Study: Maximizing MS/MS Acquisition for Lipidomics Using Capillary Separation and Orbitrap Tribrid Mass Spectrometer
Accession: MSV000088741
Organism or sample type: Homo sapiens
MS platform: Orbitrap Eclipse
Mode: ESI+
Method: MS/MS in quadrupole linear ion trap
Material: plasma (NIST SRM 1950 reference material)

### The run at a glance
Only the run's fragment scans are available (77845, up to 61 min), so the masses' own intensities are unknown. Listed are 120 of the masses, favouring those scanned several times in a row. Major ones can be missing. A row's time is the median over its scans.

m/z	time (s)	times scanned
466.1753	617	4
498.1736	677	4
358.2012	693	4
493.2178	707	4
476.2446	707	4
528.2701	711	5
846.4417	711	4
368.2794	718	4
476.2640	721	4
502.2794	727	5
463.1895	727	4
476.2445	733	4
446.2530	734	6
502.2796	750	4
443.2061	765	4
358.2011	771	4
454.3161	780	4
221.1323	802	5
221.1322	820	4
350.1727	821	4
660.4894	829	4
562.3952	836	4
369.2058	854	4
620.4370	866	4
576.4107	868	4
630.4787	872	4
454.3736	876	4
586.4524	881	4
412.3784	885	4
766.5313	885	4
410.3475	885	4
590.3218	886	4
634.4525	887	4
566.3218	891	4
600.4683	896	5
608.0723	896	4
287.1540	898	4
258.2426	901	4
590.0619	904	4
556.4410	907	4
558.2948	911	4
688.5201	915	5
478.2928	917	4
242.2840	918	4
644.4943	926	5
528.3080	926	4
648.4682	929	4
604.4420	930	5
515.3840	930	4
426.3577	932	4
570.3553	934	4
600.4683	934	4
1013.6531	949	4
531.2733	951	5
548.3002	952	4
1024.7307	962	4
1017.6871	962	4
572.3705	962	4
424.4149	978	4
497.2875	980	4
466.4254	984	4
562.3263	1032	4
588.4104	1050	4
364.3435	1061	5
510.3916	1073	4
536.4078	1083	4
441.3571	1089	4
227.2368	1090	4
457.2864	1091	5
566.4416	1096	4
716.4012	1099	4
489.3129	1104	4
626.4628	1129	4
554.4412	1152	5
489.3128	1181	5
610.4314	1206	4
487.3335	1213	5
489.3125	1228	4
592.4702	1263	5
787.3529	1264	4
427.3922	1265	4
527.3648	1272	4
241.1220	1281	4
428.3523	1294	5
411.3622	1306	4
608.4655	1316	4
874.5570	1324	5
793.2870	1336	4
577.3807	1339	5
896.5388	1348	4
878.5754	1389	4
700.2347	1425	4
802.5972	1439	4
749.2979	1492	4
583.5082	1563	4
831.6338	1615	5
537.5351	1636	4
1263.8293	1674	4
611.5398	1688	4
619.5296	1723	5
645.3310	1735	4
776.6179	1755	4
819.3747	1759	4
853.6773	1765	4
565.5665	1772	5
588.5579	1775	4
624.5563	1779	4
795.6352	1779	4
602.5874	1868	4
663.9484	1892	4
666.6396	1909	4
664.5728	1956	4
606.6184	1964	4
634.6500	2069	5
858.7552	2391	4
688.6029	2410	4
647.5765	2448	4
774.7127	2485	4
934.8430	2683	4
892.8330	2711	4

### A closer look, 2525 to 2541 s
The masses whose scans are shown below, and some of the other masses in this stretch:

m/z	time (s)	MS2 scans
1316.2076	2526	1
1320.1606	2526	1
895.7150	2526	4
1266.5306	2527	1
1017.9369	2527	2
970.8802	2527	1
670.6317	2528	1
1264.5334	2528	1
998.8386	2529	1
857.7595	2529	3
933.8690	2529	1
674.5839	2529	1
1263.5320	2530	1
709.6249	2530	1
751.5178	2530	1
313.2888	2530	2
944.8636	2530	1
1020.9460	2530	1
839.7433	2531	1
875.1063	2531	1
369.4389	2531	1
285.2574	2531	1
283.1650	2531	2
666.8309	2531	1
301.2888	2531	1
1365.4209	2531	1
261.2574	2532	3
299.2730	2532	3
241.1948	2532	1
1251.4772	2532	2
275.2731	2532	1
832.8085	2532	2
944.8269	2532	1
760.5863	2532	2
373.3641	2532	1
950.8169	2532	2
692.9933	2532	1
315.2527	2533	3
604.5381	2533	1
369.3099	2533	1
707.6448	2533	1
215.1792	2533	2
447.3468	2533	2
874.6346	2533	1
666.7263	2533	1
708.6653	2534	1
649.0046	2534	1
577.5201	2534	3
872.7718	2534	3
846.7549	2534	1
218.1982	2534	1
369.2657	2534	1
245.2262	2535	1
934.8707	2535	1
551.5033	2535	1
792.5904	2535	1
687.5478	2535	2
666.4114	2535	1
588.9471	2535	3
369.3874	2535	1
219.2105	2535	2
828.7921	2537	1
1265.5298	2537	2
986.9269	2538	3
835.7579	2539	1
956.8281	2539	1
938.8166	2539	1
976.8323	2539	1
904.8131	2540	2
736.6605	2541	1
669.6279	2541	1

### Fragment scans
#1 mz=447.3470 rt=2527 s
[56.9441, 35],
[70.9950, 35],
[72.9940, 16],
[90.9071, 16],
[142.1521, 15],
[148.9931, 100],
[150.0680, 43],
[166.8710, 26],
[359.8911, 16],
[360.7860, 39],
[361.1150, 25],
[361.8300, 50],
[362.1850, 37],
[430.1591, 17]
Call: Best ion formula, uncertain: C28H47O4+. Much of the strong signal is not assigned to this ion.

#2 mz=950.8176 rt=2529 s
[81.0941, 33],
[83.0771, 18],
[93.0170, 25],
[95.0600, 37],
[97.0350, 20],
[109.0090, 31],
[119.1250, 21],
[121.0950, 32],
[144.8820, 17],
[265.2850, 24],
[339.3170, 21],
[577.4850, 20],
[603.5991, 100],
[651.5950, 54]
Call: Best ion formula, uncertain: C61H108NO6+. Much of the strong signal is not assigned to this ion.

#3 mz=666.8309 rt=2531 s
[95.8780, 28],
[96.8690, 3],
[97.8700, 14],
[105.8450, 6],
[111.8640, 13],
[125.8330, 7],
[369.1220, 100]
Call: Likely inorganic or metal-containing ion.

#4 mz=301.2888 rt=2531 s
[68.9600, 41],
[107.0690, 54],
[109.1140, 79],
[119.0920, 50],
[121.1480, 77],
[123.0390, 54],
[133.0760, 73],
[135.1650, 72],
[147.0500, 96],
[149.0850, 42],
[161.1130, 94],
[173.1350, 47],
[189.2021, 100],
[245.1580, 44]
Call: No annotation.

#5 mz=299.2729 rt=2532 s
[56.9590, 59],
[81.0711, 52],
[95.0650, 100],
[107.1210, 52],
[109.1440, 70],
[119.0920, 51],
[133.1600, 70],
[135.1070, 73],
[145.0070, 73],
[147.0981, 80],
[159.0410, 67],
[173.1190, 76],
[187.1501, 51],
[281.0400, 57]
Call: No confident match or formula.

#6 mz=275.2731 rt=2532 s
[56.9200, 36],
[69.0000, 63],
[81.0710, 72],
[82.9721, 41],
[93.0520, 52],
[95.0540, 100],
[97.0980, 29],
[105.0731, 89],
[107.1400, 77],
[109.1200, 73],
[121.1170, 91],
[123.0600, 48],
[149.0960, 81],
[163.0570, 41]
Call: No confident match or formula.

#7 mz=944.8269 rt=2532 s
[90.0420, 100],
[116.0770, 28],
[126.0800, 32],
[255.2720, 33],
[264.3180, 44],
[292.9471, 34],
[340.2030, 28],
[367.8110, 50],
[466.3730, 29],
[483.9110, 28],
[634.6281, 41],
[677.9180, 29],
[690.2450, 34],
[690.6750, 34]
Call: Best ion formula, uncertain: C59H110NO7+. Another ion of the same compound would help confirm this. Much of the strong signal is not assigned to this ion.

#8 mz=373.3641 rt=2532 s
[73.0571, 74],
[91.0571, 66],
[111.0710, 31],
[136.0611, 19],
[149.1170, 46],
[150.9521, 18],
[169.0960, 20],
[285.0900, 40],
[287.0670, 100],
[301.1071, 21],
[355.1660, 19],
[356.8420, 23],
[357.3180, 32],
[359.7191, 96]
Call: Unknown.

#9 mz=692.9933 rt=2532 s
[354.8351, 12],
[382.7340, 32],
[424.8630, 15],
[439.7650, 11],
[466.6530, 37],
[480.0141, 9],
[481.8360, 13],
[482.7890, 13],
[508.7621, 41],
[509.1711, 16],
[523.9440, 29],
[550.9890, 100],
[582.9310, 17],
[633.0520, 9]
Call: Likely inorganic or metal-containing ion.

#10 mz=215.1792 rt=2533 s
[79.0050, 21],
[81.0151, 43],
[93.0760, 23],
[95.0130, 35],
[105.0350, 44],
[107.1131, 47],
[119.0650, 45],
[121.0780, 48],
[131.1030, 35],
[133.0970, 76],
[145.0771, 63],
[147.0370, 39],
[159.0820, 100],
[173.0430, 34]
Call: Unassigned.

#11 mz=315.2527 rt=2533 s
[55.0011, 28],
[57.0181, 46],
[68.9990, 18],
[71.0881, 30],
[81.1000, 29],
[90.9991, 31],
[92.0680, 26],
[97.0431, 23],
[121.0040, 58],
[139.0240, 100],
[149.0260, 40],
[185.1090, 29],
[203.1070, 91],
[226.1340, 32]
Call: Ion formula C18H35O4+; adduct and structure open. A better scan would help confirm this. Much of the strong signal is not assigned to this ion.

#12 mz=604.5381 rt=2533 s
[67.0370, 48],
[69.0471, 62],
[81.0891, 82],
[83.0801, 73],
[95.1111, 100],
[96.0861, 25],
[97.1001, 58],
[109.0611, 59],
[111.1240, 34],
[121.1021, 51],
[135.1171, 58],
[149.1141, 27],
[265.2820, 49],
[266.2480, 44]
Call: Not annotated.

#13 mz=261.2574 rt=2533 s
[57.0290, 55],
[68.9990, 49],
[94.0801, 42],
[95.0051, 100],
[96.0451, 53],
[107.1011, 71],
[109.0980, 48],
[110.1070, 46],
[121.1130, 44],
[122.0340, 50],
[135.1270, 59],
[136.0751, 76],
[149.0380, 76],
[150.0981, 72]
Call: No annotation.

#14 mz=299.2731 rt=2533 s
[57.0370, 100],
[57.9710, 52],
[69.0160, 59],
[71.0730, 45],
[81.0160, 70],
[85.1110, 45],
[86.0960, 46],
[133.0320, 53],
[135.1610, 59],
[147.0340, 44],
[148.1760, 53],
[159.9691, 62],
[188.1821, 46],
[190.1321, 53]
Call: Unassigned.

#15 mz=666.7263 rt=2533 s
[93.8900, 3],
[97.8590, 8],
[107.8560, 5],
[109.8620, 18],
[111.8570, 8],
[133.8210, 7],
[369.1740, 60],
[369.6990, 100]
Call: Likely inorganic or metal-containing ion.

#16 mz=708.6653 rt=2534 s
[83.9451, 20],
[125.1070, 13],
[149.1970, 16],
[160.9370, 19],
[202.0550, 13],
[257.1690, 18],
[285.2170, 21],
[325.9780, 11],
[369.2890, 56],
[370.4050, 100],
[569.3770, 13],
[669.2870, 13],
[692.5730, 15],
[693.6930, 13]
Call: Best ion formula, uncertain: C48H86NO2+. Much of the strong signal is not assigned to this ion.

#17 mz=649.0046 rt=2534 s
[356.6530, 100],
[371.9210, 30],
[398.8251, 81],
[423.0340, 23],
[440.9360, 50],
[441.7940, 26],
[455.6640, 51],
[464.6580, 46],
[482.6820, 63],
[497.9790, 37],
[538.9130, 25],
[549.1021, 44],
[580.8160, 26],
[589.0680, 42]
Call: Likely inorganic or metal-containing ion.

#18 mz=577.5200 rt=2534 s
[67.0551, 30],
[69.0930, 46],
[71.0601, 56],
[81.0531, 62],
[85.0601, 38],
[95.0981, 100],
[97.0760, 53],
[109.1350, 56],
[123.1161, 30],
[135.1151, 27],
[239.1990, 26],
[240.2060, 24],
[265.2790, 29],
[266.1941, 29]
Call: Best ion formula, uncertain: C37H69O4+. A better scan would help confirm this. Much of the strong signal is not assigned to this ion.

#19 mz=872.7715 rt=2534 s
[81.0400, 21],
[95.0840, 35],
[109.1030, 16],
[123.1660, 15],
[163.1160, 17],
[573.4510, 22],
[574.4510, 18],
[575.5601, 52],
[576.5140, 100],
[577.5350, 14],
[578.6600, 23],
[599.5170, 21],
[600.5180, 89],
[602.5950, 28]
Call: Ion formula C55H102NO6+; adduct and structure open.

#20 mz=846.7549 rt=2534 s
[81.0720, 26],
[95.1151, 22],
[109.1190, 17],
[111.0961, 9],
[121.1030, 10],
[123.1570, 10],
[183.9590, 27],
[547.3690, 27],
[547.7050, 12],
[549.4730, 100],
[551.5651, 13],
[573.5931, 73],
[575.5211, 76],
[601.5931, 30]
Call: Ion formula C53H100NO6+; adduct and structure open.

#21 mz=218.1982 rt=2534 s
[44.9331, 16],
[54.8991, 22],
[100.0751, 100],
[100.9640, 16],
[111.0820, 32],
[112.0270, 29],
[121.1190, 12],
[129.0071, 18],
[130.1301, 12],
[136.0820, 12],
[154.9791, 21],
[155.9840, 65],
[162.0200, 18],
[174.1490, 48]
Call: No annotation.

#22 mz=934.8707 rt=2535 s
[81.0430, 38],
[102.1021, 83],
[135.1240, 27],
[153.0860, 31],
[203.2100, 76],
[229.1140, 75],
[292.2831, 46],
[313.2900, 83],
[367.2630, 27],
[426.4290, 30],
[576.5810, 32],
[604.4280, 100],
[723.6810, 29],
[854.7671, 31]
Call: Best ion formula, uncertain: C59H114NO6+. The selected precursor is its M+2 isotope peak.

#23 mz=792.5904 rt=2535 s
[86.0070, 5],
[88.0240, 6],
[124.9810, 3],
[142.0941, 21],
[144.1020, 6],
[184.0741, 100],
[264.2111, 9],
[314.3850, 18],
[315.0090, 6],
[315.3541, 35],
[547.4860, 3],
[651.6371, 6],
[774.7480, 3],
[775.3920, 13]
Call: Lipid: PC O-38:6 (C46H82NO7P, [M+H]+).

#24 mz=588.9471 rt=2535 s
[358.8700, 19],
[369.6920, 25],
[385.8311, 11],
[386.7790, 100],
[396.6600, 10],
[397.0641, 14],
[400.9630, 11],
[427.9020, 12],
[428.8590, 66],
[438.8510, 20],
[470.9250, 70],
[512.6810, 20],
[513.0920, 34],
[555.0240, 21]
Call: Likely inorganic or metal-containing ion.

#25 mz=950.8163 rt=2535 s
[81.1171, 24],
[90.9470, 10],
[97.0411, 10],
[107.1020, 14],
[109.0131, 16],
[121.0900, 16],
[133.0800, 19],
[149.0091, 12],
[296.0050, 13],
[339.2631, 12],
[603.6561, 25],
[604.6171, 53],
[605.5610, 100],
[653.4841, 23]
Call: Best ion formula, uncertain: C61H108NO6+.

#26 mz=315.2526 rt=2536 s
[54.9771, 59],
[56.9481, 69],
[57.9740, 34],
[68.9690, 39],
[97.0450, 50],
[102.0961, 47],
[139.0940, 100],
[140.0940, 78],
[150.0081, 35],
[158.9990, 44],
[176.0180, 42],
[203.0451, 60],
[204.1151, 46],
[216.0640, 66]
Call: Ion formula C18H35O4+; adduct and structure open. A better scan would help confirm this. Much of the strong signal is not assigned to this ion.

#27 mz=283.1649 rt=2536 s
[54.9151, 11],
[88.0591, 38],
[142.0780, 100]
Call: Best ion formula, uncertain: C14H23N2O4+. A better scan would help confirm this.
Chance of each structure for C7H11NO2 [2M+H]+:
1-morpholin-4-ylprop-2-en-1-one, C=CC(=O)N1CCOCC1: 24%
something else: 76%

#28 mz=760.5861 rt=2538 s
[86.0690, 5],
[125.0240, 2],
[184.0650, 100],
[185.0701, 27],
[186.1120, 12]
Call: Best ion formula, uncertain: C42H83NO8P+.

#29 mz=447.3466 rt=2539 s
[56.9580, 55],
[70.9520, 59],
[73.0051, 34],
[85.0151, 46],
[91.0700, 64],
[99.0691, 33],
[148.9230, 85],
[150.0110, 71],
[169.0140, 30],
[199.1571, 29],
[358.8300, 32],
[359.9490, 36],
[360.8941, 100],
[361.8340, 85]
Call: Best ion formula, uncertain: C28H47O4+. Much of the strong signal is not assigned to this ion.

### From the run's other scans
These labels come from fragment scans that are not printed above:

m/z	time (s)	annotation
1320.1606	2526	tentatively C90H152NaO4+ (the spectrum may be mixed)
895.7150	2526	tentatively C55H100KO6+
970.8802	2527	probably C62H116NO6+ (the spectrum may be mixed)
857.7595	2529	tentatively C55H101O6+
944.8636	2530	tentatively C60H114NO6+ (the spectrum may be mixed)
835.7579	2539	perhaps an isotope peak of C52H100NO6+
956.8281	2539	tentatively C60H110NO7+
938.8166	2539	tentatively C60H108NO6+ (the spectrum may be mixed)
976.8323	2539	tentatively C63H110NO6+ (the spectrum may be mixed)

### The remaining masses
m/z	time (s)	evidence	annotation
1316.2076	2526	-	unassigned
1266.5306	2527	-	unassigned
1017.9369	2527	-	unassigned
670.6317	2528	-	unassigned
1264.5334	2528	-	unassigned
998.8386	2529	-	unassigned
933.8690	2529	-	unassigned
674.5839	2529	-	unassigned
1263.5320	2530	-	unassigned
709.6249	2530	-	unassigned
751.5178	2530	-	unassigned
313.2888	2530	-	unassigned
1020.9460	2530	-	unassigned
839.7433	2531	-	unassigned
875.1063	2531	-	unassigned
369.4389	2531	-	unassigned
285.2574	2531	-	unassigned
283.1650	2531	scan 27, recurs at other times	tentatively C14H23N2O4+ (perhaps background, or a peak's tail)
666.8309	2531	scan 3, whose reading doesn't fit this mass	unassigned
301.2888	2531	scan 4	unassigned
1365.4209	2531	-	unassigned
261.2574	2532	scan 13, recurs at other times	unassigned (perhaps background, or a peak's tail)
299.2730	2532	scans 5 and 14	unassigned
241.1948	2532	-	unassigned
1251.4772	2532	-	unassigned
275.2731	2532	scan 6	unassigned
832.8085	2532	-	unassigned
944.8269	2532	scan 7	tentatively C59H110NO7+ (the spectrum may be mixed)
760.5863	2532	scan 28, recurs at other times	tentatively C42H83NO8P+ (perhaps background, or a peak's tail)
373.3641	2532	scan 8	unassigned
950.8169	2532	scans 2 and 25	tentatively C61H108NO6+ (the spectrum may be mixed)
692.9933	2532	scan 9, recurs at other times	probably an inorganic or metal-containing ion (perhaps background, or a peak's tail)
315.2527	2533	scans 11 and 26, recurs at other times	probably C18H35O4+ (the spectrum may be mixed) (perhaps background, or a peak's tail)
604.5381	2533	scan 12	unassigned
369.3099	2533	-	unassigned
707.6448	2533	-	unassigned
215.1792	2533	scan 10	unassigned
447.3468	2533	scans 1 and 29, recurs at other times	tentatively C28H47O4+ (the spectrum may be mixed) (perhaps background, or a peak's tail)
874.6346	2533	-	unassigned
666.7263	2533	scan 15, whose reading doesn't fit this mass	unassigned
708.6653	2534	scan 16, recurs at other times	tentatively C48H86NO2+ (the spectrum may be mixed) (perhaps background, or a peak's tail)
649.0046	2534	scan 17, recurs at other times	probably an inorganic or metal-containing ion (perhaps background, or a peak's tail)
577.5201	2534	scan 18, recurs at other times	tentatively C37H69O4+ (the spectrum may be mixed) (perhaps background, or a peak's tail)
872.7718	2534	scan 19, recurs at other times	probably C55H102NO6+ (perhaps background, or a peak's tail)
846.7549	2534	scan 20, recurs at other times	C53H100NO6+ (perhaps background, or a peak's tail)
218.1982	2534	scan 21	unassigned
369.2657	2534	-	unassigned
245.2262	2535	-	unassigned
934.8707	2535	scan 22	perhaps an isotope peak of C59H114NO6+
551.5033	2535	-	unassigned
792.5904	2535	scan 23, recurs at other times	PC O-38:6, C46H82NO7P [M+H]+ (perhaps background, or a peak's tail)
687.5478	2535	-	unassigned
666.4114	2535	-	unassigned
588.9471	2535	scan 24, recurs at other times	probably an inorganic or metal-containing ion (perhaps background, or a peak's tail)
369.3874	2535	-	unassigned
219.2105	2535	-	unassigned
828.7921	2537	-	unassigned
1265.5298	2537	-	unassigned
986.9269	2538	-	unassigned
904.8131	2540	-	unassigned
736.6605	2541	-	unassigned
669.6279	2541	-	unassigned